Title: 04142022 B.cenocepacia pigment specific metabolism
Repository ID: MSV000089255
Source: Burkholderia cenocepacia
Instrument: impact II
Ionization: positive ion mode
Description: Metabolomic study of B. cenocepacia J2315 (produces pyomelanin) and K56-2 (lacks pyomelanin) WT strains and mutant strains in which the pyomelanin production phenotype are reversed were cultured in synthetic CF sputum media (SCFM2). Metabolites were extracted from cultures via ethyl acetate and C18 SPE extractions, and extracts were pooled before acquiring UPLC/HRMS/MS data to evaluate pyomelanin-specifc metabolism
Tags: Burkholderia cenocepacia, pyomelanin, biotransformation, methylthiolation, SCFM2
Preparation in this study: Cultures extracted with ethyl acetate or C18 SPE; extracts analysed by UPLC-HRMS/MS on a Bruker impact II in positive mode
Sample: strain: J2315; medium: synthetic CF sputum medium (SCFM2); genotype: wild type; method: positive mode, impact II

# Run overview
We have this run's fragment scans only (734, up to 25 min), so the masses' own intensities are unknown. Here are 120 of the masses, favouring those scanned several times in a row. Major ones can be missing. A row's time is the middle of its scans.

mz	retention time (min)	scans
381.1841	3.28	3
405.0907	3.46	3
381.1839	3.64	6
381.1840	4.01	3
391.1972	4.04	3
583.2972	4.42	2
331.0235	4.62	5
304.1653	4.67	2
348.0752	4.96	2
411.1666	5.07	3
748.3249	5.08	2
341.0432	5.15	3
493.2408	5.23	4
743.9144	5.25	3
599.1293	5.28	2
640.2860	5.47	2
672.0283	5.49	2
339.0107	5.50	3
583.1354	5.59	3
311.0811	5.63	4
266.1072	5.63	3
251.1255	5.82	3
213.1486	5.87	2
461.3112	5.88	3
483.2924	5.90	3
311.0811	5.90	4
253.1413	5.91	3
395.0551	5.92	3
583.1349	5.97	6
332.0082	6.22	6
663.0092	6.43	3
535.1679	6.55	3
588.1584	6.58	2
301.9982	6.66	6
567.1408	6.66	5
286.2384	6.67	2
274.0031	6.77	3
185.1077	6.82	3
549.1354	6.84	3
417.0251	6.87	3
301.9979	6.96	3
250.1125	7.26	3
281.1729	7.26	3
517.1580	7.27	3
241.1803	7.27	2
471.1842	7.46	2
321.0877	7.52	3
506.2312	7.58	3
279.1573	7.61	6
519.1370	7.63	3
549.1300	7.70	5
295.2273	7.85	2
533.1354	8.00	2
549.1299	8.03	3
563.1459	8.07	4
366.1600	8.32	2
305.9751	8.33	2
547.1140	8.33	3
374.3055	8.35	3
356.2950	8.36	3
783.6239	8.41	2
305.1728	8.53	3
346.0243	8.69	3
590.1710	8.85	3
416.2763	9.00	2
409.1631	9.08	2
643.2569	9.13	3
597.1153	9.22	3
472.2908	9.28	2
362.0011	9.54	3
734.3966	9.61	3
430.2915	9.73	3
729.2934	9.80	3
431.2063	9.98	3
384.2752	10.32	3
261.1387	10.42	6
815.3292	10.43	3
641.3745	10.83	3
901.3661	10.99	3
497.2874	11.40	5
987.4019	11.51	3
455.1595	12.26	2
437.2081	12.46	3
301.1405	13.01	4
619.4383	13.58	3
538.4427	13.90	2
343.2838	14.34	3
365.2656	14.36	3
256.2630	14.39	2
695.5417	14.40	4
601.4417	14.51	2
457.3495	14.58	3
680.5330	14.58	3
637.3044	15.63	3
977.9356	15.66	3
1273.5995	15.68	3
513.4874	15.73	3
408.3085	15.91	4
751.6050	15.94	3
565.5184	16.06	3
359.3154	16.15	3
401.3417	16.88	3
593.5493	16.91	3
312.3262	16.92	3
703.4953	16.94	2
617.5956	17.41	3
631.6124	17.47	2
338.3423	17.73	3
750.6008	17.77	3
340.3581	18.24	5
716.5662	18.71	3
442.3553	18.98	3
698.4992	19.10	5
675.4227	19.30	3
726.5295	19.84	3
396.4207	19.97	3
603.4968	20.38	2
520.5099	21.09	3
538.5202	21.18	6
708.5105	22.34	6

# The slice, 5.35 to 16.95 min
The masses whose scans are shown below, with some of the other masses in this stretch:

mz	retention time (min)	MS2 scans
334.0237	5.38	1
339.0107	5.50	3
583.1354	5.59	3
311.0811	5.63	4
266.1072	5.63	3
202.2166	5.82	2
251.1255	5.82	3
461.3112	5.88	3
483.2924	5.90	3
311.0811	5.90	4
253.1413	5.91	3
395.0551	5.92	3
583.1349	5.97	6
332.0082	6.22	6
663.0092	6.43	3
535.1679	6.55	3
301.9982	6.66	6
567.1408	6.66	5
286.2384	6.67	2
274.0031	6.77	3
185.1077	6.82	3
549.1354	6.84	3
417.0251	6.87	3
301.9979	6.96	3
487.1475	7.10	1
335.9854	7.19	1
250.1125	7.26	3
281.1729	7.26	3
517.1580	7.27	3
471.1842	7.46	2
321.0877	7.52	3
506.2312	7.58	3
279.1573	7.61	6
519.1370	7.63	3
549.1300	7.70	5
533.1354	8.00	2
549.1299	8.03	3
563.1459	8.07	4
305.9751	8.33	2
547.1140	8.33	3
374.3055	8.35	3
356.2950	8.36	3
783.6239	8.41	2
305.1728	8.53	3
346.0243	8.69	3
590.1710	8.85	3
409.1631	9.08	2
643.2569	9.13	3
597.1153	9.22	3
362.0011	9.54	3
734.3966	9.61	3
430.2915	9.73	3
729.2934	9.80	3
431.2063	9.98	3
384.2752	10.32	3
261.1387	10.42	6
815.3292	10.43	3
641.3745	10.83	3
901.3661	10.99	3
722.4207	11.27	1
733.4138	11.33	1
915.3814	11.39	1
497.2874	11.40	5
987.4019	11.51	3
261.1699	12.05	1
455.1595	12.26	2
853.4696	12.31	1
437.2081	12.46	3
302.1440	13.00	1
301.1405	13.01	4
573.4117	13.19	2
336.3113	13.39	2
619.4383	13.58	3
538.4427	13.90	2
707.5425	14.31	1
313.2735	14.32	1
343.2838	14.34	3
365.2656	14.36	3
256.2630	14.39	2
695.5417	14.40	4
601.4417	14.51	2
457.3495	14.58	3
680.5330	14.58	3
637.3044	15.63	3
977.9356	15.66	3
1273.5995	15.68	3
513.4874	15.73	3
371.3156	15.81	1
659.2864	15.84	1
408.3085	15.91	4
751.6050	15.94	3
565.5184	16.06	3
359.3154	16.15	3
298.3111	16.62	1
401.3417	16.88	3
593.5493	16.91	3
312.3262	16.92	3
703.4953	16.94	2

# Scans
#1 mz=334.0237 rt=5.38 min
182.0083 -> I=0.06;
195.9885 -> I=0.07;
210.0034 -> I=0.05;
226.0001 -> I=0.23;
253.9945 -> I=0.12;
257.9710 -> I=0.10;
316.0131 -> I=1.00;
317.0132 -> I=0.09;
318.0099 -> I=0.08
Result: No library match. Candidate ion formulas, none certain: C11H12NO9S+ 0.36. Neutral losses: H2O to 316.0131.

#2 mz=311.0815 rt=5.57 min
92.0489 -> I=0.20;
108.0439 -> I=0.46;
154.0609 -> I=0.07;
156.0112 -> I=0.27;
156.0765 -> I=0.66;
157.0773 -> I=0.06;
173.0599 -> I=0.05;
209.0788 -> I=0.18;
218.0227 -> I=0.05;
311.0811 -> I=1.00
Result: Neutral formula C12H14N4O4S ([M+H]+); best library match Sulfadimethoxine, SMILES COc1cc(NS(=O)(=O)c2ccc(N)cc2)nc(OC)n1. The spectrum does not separate it from Sulfadoxine (COc1ncnc(NS(=O)(=O)c2ccc(N)cc2)c1OC). Belongs to Benzene and substituted derivatives.
Assigned peaks:
- 92.0489 = C6H6N+
- 108.0439 = C6H6NO+
- 154.0609 = C6H8N3O2+
- 156.0112 = C6H6NO2S+
- 156.0765 = C6H10N3O2+
- 218.0227 = C6H8N3O4S+
- 311.0811 = precursor

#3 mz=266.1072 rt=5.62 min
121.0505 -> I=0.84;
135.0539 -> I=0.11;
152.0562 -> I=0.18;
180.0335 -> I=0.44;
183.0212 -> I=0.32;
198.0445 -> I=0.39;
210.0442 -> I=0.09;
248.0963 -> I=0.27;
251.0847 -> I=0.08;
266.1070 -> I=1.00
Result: C11H16N5OS+; most likely C11H15N5OS as [M+H]+. No structure assigned. Likely class: Imidazopyrimidines.
Assigned peaks:
- 121.0505 = C5H5N4+
- 152.0562 = C5H6N5O+
- 180.0335 = C6H6N5S+
- 183.0212 = C5H5N5OS+•
- 198.0445 = C6H8N5OS+
- 210.0442 = C7H8N5OS+
- 248.0963 = C11H14N5S+
- 266.1070 = precursor
Structure candidates for C11H15N5OS [M+H]+, most likely first:
- CC(C)=CCNc1nc(S(C)=O)nc2nc[nH]c12 (in silico) 0.21
- other 0.79

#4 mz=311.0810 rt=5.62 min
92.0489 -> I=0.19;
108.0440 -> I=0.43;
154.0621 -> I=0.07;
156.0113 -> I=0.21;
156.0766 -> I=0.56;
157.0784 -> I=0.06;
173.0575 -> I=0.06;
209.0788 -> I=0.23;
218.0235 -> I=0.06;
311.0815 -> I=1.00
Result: [M+H]+, C12H14N4O4S, COc1cc(NS(=O)(=O)c2ccc(N)cc2)nc(OC)n1, Sulfadimethoxine [level 2] The isomer Sulfadoxine (COc1ncnc(NS(=O)(=O)c2ccc(N)cc2)c1OC) fits about as well. (Benzenoids > Benzene and substituted derivatives).
Assigned peaks:
- 92.0489 = C6H6N+
- 108.0440 = C6H6NO+
- 154.0621 = C8H10O3+•
- 156.0113 = C6H6NO2S+
- 156.0766 = C6H10N3O2+
- 218.0235 = C6H8N3O4S+
- 311.0815 = precursor

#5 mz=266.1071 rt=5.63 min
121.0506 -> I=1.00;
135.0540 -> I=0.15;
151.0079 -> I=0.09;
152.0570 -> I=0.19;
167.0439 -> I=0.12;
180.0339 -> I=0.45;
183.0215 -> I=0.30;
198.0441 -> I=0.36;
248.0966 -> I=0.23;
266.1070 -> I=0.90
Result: C11H16N5OS+; most likely C11H15N5OS as [M+H]+. No structure assigned. Likely class: Imidazopyrimidines.
Assigned peaks:
- 121.0506 = C5H5N4+
- 151.0079 = C5H3N4S+
- 152.0570 = C5H6N5O+
- 180.0339 = C6H6N5S+
- 183.0215 = C5H5N5OS+•
- 198.0441 = C6H8N5OS+
- 248.0966 = C11H14N5S+
- 266.1070 = precursor
Structure candidates for C11H15N5OS [M+H]+, most likely first:
- CC(C)=CCNc1nc(S(C)=O)nc2nc[nH]c12 (in silico) 0.21
- other 0.79

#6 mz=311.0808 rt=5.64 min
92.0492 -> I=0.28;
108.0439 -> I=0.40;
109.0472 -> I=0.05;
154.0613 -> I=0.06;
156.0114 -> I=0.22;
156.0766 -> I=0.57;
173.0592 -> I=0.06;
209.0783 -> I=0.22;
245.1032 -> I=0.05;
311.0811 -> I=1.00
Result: Neutral formula C12H14N4O4S ([M+H]+); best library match Sulfadimethoxine, SMILES COc1cc(NS(=O)(=O)c2ccc(N)cc2)nc(OC)n1. Alternative with the same formula: Sulfadoxine (COc1ncnc(NS(=O)(=O)c2ccc(N)cc2)c1OC). Class: Benzenoids > Benzene and substituted derivatives.
Assigned peaks:
- 92.0492 = C6H6N+
- 108.0439 = C6H6NO+
- 154.0613 = C6H8N3O2+
- 156.0114 = C6H6NO2S+
- 156.0766 = C6H10N3O2+
- 245.1032 = C12H13N4O2+
- 311.0811 = precursor

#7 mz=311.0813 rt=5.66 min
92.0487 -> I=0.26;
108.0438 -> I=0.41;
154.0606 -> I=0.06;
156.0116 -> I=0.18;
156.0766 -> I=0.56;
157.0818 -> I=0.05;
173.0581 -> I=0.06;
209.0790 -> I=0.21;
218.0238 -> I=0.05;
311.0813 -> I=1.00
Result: Level 2: Sulfadimethoxine | C12H14N4O4S | [M+H]+ | COc1cc(NS(=O)(=O)c2ccc(N)cc2)nc(OC)n1 Ambiguous: Sulfadoxine (COc1ncnc(NS(=O)(=O)c2ccc(N)cc2)c1OC) fits too. Compound class: Benzenoids > Benzene and substituted derivatives.
Assigned peaks:
- 92.0487 = C6H6N+
- 108.0438 = C6H6NO+
- 154.0606 = C6H8N3O2+
- 156.0116 = C6H6NO2S+
- 156.0766 = C6H10N3O2+
- 173.0581 = C9H7N3O+•
- 218.0238 = C6H8N3O4S+
- 311.0813 = precursor

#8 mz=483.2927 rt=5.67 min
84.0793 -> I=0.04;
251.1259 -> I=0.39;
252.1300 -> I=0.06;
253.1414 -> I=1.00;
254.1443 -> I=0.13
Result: Ion formula C24H44NaO8+; adduct and structure open.

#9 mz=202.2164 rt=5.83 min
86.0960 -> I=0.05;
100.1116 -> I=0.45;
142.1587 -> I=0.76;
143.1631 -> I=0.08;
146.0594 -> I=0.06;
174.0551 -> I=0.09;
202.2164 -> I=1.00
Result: C12H28NO+; most likely C12H27NO as [M+H]+. No structure assigned. Likely class: Organonitrogen compounds.
Assigned peaks:
- 86.0960 = C5H12N+
- 100.1116 = C6H14N+
- 142.1587 = C9H20N+
- 202.2164 = precursor
Structure candidates for C12H27NO [M+H]+, most likely first:
- 4-(dibutylamino)butan-2-ol, CCCCN(CCCC)CCC(C)O (in silico) 0.11
- other 0.89

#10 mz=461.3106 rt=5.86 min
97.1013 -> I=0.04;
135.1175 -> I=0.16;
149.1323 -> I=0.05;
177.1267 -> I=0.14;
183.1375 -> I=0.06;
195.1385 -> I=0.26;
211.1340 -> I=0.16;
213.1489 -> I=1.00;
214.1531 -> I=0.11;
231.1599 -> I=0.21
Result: Ion formula C24H45O8+; adduct and structure open.
Assigned peaks:
- 97.1013 = C7H13+
- 135.1175 = C10H15+
- 149.1323 = C11H17+
- 177.1267 = C12H17O+
- 183.1375 = C11H19O2+
- 195.1385 = C12H19O2+
- 211.1340 = C12H19O3+
- 213.1489 = C12H21O3+
- 231.1599 = C12H23O4+

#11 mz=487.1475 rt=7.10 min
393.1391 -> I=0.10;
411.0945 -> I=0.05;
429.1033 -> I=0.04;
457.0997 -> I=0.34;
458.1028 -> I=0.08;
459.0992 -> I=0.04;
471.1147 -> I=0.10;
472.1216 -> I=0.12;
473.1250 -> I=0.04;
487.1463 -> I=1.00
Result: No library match. Candidate ion formulas, none certain: C25H24N2NaO7+ 0.13.

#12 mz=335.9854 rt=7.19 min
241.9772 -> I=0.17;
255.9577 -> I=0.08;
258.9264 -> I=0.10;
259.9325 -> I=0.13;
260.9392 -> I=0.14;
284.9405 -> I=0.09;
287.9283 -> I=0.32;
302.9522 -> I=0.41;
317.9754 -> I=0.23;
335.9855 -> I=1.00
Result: Reads as inorganic or metal-containing ion.

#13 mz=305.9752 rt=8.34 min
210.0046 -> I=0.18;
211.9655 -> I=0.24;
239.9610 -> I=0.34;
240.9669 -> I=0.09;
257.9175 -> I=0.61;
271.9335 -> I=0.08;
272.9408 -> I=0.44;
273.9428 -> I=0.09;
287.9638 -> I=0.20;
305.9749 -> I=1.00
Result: Reads as inorganic or metal-containing ion.

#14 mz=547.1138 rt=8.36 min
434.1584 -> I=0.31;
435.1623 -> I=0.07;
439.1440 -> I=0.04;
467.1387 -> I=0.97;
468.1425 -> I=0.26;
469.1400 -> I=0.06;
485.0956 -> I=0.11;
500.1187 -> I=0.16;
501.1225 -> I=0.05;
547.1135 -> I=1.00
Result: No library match. Candidate ion formulas, none certain: C14H30N4NaO13P2+ 0.10.

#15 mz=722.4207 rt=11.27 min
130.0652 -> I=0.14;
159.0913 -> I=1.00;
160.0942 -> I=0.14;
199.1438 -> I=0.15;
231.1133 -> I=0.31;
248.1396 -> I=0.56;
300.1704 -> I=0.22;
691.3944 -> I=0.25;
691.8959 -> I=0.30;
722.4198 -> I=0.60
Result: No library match. Formula: undetermined. Fragments with one fitting formula: 159.0913 C10H11N2+, 130.0652 C9H8N+. Often a marker: 159.0913 (tryptophan immonium); isomers are possible.

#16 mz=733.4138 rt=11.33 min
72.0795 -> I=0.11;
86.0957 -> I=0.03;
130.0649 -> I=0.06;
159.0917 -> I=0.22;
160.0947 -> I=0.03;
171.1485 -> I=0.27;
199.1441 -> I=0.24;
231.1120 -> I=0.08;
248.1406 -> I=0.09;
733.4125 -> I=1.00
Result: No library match. Formula: undetermined. Fragments with one fitting formula: 130.0649 C9H8N+, 86.0957 C5H12N+, 72.0795 C4H10N+. Often a marker: 130.0649 (indole methylene); isomers are possible.

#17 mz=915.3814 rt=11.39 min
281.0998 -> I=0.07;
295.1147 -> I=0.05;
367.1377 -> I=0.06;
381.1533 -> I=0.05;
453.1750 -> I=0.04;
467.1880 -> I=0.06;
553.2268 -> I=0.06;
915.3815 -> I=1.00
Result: C41H64NaO21+; most likely C41H64O21 as [M+Na]+. No structure assigned.
Assigned peaks:
- 295.1147 = C13H20NaO6+
- 915.3815 = precursor

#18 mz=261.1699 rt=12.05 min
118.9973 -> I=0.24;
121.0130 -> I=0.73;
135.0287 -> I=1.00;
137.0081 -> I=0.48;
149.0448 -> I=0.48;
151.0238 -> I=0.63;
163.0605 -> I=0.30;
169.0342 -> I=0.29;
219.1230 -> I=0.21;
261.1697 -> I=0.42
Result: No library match. Formula: undetermined. Neutral losses: C3H6 to 219.1230.

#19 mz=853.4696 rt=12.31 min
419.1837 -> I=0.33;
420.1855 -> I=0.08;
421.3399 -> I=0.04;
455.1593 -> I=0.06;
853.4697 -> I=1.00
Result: Tentative composition C46H70NaO13+. This ion alone may not settle the call.

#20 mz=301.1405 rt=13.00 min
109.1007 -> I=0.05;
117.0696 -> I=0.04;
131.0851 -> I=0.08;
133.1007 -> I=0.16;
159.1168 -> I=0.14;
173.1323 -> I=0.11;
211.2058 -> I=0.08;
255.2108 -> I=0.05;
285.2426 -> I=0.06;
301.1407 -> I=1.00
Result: C16H22NaO4+; most likely C16H22O4 as [M+Na]+. No structure assigned.
Assigned peaks:
- 109.1007 = C8H13+
- 117.0696 = C9H9+
- 131.0851 = C10H11+
- 133.1007 = C10H13+
- 159.1168 = C12H15+
- 173.1323 = C13H17+
- 301.1407 = precursor

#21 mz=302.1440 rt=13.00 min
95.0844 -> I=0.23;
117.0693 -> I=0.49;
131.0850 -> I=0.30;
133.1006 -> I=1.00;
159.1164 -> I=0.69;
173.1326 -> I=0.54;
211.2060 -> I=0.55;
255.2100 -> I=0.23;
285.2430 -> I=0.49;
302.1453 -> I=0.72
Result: Tentative composition C16H22NaO4+. What was isolated is the M+1 isotope of that ion.

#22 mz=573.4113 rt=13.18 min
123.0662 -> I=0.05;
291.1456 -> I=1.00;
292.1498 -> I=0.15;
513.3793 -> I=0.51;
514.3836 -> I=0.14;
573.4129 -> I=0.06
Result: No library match. Candidate ion formulas, none certain: C30H57N2O8+ 0.14.

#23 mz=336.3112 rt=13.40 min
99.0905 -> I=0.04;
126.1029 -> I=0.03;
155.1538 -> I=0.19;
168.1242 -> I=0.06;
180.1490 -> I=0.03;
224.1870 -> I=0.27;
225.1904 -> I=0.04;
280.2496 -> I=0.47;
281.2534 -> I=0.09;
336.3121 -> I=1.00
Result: Tentatively 2-N,2-N,4-N,4-N-tetrabutyl-1,3,5-triazine-2,4-diamine, CCCCN(CCCC)c1ncnc(N(CCCC)CCCC)n1 (C19H37N5, [M+H]+).
Assigned peaks:
- 99.0905 = C5H11N2+
- 126.1029 = C6H12N3+
- 155.1538 = C9H19N2+
- 168.1242 = C7H14N5+
- 180.1490 = C10H18N3+
- 224.1870 = C11H22N5+
- 280.2496 = C15H30N5+
- 336.3121 = precursor
Structure candidates for C19H37N5 [M+H]+, most likely first:
- 2-N,2-N,4-N,4-N-tetrabutyl-1,3,5-triazine-2,4-diamine, CCCCN(CCCC)c1ncnc(N(CCCC)CCCC)n1 0.60
- CC(C)CN(CC(C)C)c1ncnc(N(CC(C)C)CC(C)C)n1 (in silico) 0.03
- other 0.37

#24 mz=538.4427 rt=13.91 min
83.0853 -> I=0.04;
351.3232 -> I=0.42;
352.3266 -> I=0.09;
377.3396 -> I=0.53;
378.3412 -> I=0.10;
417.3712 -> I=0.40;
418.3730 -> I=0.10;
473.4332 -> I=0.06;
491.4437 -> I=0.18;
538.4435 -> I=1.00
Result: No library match. Candidate ion formulas, none certain: C32H60NO5+ 0.20. Fragments with one fitting formula: 83.0853 C6H11+.

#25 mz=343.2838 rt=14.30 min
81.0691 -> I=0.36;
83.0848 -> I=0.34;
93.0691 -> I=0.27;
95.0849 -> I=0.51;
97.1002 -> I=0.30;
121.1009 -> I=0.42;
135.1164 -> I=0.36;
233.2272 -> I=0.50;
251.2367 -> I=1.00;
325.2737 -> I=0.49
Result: Lipid MG 17:1 (C20H38O4, [M+H]+); chains and positions are not fixed.
Assigned peaks:
- 81.0691 = C6H9+
- 83.0848 = C6H11+
- 93.0691 = C7H9+
- 95.0849 = C7H11+
- 97.1002 = C7H13+
- 121.1009 = C9H13+
- 135.1164 = C10H15+
- 233.2272 = C17H29+
- 251.2367 = C17H31O+
- 325.2737 = C20H37O3+

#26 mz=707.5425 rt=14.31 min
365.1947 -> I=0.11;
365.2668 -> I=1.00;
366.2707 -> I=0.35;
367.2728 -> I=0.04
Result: Elutes with scan 25, and together they fit one molecule, C20H38O4, as [M+H]+ there and [2M+Na]+ here. That would make the ion C40H76NaO8+.

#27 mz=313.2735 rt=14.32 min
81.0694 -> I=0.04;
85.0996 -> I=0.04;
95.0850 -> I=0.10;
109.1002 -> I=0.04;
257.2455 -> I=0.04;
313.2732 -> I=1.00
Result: Ion formula C19H37O3+; adduct and structure open.
Assigned peaks:
- 81.0694 = C6H9+
- 95.0850 = C7H11+
- 109.1002 = C8H13+
- 257.2455 = C16H33O2+
- 313.2732 = precursor

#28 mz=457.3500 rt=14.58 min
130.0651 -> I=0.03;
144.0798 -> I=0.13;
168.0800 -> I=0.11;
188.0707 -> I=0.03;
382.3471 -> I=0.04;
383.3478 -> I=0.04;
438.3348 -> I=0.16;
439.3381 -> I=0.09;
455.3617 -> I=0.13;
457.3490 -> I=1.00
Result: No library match. Formula: undetermined. Neutral losses: H2O to 439.3381, C2H2O3 to 383.3478. Fragments with one fitting formula: 130.0651 C9H8N+. Often a marker: 130.0651 (indole methylene); isomers are possible.

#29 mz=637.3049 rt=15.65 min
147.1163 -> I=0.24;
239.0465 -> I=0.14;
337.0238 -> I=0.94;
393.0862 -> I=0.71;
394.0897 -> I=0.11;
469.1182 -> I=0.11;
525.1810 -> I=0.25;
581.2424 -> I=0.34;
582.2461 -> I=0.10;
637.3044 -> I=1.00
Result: Tentative composition C33H51O8P2+.
Assigned peaks:
- 147.1163 = C11H15+
- 239.0465 = C11H12O4P+
- 393.0862 = C15H23O8P2+
- 469.1182 = C21H27O8P2+
- 525.1810 = C25H35O8P2+
- 581.2424 = C29H43O8P2+
- 637.3044 = precursor
Structure candidates for C33H50O8P2 [M+H]+, most likely first:
- CC(C)(C)c1ccc(OP2(=O)OCC3(CO2)COP(=O)(Oc2ccc(C(C)(C)C)cc2C(C)(C)C)OC3)c(C(C)(C)C)c1 0.47
- other 0.53

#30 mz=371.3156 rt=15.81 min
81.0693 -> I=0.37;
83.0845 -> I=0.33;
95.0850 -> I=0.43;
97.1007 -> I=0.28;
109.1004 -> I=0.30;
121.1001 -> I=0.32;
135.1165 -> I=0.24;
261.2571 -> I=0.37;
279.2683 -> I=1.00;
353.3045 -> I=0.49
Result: Tentatively the lipid MG 19:1 (C22H42O4, [M+H]+).
Assigned peaks:
- 81.0693 = C6H9+
- 83.0845 = C6H11+
- 95.0850 = C7H11+
- 97.1007 = C7H13+
- 109.1004 = C8H13+
- 121.1001 = C9H13+
- 135.1165 = C10H15+
- 261.2571 = C19H33+
- 279.2683 = C19H35O+
- 353.3045 = C22H41O3+

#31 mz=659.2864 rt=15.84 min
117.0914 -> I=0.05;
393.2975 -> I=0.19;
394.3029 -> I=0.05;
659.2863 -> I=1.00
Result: Tentatively CC(C)(C)c1ccc(OP2(=O)OCC3(CO2)COP(=O)(Oc2ccc(C(C)(C)C)cc2C(C)(C)C)OC3)c(C(C)(C)C)c1 (C33H50O8P2, [M+Na]+). This ion alone may not settle the call.
Assigned peaks:
- 117.0914 = C6H13O2+
- 659.2863 = precursor

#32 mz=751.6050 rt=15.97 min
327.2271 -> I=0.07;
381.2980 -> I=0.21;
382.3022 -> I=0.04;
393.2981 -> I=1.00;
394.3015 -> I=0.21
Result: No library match. Candidate ion formulas, none certain: C40H83N2O10+ 0.26.

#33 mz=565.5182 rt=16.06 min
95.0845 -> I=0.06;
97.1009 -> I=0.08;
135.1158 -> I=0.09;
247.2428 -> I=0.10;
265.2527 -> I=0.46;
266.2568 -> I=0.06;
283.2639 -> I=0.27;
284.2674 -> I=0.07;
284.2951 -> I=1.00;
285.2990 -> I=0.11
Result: Ion formula C36H69O4+; adduct and structure open. Much of the strong signal is not assigned to this ion.

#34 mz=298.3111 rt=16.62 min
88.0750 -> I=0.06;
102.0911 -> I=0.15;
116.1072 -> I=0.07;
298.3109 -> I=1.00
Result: C19H40NO+; most likely C19H39NO as [M+H]+. No structure assigned. A better scan would help confirm this.
Assigned peaks:
- 88.0750 = C4H10NO+
- 102.0911 = C5H12NO+
- 116.1072 = C6H14NO+
- 298.3109 = precursor

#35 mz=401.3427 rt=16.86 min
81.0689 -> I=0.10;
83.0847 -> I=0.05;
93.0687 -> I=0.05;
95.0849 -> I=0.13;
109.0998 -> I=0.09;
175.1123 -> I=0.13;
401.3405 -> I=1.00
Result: 7-Oxocholesterol, C27H44O2, [M+H]+, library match (level 2). SMILES C1CC2(C)C(C(C)CCCC(C)C)CCC2C2C(=O)C=C3CC(O)CCC3(C)C12. Class: Lipids and lipid-like molecules > Steroids and steroid derivatives.
Assigned peaks:
- 81.0689 = C6H9+
- 83.0847 = C6H11+
- 93.0687 = C7H9+
- 95.0849 = C7H11+
- 175.1123 = C12H15O+
- 401.3405 = precursor

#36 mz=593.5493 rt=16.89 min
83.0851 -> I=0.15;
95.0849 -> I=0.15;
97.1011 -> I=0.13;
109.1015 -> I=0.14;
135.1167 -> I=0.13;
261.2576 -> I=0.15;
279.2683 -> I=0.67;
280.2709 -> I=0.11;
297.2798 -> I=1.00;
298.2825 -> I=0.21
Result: Ion formula C38H73O4+; adduct and structure open.
Assigned peaks:
- 83.0851 = C6H11+
- 95.0849 = C7H11+
- 97.1011 = C7H13+
- 109.1015 = C8H13+
- 135.1167 = C10H15+
- 261.2576 = C19H33+
- 279.2683 = C19H35O+
- 297.2798 = C19H37O2+

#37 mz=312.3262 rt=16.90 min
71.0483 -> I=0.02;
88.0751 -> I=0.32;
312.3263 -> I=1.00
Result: C20H42NO+; most likely C20H41NO as [M+H]+. No structure assigned.
Assigned peaks:
- 71.0483 = C4H7O+
- 88.0751 = C4H10NO+
- 312.3263 = precursor
Structure candidates for C20H41NO [M+H]+, most likely first:
- N-hexadecylbutanamide, CCCCCCCCCCCCCCCCNC(=O)CCC 0.21
- N-hexadecyl-2-methylpropanamide, CCCCCCCCCCCCCCCCNC(=O)C(C)C 0.03
- other 0.76

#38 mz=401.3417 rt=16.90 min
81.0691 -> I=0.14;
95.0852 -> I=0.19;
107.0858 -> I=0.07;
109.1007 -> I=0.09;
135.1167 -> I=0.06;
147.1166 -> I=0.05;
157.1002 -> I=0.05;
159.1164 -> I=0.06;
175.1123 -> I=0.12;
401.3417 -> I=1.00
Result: Tentatively 7-Oxocholesterol, CC(C)CCCC(C)C1CCC2C3C(=O)C=C4CC(O)CCC4(C)C3CCC12C (C27H44O2, [M+H]+). Likely class: Steroids and steroid derivatives.
Assigned peaks:
- 81.0691 = C6H9+
- 95.0852 = C7H11+
- 107.0858 = C8H11+
- 109.1007 = C8H13+
- 135.1167 = C10H15+
- 147.1166 = C11H15+
- 157.1002 = C12H13+
- 159.1164 = C12H15+
- 175.1123 = C12H15O+
- 401.3417 = precursor
Structure candidates for C27H44O2 [M+H]+, most likely first:
- 7-Oxocholesterol, CC(C)CCCC(C)C1CCC2C3C(=O)C=C4CC(O)CCC4(C)C3CCC12C 0.59
- other 0.41

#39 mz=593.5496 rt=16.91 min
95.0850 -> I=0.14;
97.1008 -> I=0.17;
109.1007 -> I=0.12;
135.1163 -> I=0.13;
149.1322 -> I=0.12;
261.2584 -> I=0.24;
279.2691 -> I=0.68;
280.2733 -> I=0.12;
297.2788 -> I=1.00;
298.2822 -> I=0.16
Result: Ion formula C38H73O4+; adduct and structure open.
Assigned peaks:
- 95.0850 = C7H11+
- 97.1008 = C7H13+
- 109.1007 = C8H13+
- 135.1163 = C10H15+
- 149.1322 = C11H17+
- 261.2584 = C19H33+
- 279.2691 = C19H35O+
- 297.2788 = C19H37O2+

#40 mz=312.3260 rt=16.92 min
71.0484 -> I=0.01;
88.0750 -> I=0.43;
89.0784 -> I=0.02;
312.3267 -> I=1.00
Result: Ion formula C20H42NO+; adduct and structure open.
Assigned peaks:
- 88.0750 = C4H10NO+
- 312.3267 = precursor

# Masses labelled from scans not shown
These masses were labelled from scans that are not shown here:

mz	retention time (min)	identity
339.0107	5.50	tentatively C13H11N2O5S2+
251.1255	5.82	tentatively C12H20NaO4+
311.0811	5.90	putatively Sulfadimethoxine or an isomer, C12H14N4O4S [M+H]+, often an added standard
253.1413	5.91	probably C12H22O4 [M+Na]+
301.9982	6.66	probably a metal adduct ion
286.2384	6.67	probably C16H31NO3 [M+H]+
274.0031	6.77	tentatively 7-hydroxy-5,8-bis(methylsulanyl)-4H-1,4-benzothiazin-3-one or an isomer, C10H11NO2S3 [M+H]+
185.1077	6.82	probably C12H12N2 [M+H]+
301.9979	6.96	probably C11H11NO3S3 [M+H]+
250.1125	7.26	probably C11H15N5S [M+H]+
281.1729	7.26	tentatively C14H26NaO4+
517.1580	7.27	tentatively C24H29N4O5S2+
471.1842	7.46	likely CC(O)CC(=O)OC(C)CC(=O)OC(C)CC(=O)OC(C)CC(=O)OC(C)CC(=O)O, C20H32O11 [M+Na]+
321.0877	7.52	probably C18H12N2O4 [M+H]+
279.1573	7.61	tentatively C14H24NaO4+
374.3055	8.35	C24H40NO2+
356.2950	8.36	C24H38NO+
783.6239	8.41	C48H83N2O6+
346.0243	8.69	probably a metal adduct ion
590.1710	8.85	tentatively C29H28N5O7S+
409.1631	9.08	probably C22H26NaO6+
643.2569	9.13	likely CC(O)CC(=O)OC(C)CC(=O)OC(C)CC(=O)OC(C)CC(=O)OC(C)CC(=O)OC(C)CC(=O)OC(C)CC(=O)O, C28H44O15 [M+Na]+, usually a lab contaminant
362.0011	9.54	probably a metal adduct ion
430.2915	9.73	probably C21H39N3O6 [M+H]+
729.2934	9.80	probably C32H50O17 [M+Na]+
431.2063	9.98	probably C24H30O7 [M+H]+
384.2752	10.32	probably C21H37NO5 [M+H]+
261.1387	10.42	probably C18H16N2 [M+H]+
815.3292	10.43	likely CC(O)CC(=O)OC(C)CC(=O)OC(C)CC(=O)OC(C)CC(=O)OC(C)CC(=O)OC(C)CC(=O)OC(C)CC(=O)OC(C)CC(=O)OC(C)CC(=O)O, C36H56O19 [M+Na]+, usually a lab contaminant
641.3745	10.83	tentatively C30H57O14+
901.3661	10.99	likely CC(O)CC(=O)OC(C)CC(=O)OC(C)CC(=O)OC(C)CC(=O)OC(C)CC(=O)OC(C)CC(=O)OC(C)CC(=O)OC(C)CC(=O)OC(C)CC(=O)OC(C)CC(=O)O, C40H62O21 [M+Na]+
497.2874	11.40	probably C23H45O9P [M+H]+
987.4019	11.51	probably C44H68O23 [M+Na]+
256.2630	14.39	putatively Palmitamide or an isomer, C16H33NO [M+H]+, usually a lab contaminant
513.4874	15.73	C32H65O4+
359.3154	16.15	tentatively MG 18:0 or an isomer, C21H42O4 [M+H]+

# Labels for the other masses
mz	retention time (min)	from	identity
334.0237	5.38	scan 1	no label
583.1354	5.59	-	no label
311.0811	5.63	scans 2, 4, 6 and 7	putatively Sulfadimethoxine or an isomer, C12H14N4O4S [M+H]+, often an added standard
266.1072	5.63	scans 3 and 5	probably C11H15N5OS [M+H]+
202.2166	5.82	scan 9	probably C12H27NO [M+H]+
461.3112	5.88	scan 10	C24H45O8+
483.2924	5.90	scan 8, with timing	probably [2M+Na]+ of the molecule that gives 253.1413 (C12H22O4)
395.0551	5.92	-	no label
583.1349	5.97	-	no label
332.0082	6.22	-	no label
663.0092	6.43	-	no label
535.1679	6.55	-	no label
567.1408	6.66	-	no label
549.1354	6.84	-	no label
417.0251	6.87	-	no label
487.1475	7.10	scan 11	no label
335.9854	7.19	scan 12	probably an inorganic or metal-containing ion
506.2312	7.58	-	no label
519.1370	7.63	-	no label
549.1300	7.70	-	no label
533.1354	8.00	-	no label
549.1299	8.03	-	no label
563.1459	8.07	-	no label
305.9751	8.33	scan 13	probably an inorganic or metal-containing ion
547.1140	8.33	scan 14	no label
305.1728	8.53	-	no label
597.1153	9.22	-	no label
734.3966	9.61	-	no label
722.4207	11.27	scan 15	no label
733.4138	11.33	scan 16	no label
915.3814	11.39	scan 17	probably C41H64O21 [M+Na]+
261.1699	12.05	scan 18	no label
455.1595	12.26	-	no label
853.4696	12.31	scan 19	tentatively C46H70NaO13+
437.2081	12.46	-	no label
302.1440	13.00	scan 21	perhaps an isotope peak of C16H22NaO4+
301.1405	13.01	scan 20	probably C16H22O4 [M+Na]+
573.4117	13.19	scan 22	no label
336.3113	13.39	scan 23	tentatively 2-N,2-N,4-N,4-N-tetrabutyl-1,3,5-triazine-2,4-diamine, C19H37N5 [M+H]+, usually a lab contaminant
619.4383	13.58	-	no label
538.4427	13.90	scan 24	no label
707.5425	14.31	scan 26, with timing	probably [2M+Na]+ of the molecule that gives 343.2838 (MG 17:1)
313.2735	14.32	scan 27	C19H37O3+
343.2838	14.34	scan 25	MG 17:1, C20H38O4 [M+H]+
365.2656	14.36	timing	probably [M+Na]+ of the molecule that gives 343.2838 (MG 17:1)
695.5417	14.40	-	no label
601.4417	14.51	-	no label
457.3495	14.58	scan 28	no label
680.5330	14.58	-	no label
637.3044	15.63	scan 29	tentatively C33H51O8P2+
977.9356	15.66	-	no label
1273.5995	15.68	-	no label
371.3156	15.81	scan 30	tentatively MG 19:1, C22H42O4 [M+H]+
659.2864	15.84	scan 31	tentatively CC(C)(C)c1ccc(OP2(=O)OCC3(CO2)COP(=O)(Oc2ccc(C(C)(C)C)cc2C(C)(C)C)OC3)c(C(C)(C)C)c1, C33H50O8P2 [M+Na]+, usually a lab contaminant
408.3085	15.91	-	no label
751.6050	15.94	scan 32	no label
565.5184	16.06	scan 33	probably C36H69O4+ (the spectrum may be mixed)
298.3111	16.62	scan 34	probably C19H39NO [M+H]+
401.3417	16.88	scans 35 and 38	putatively 7-Oxocholesterol, C27H44O2 [M+H]+
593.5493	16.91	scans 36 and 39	C38H73O4+
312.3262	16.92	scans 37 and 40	probably C20H41NO [M+H]+
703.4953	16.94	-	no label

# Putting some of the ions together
- At 5.91 min, 2 masses probably come from one molecule, C12H22O4: 253.1413 [M+Na]+ and 483.2924 [2M+Na]+.
- At 14.34 min, 3 masses probably come from one molecule, MG 17:1 (C20H38O4): 343.2838 [M+H]+, 365.2656 [M+Na]+ and 707.5425 [2M+Na]+.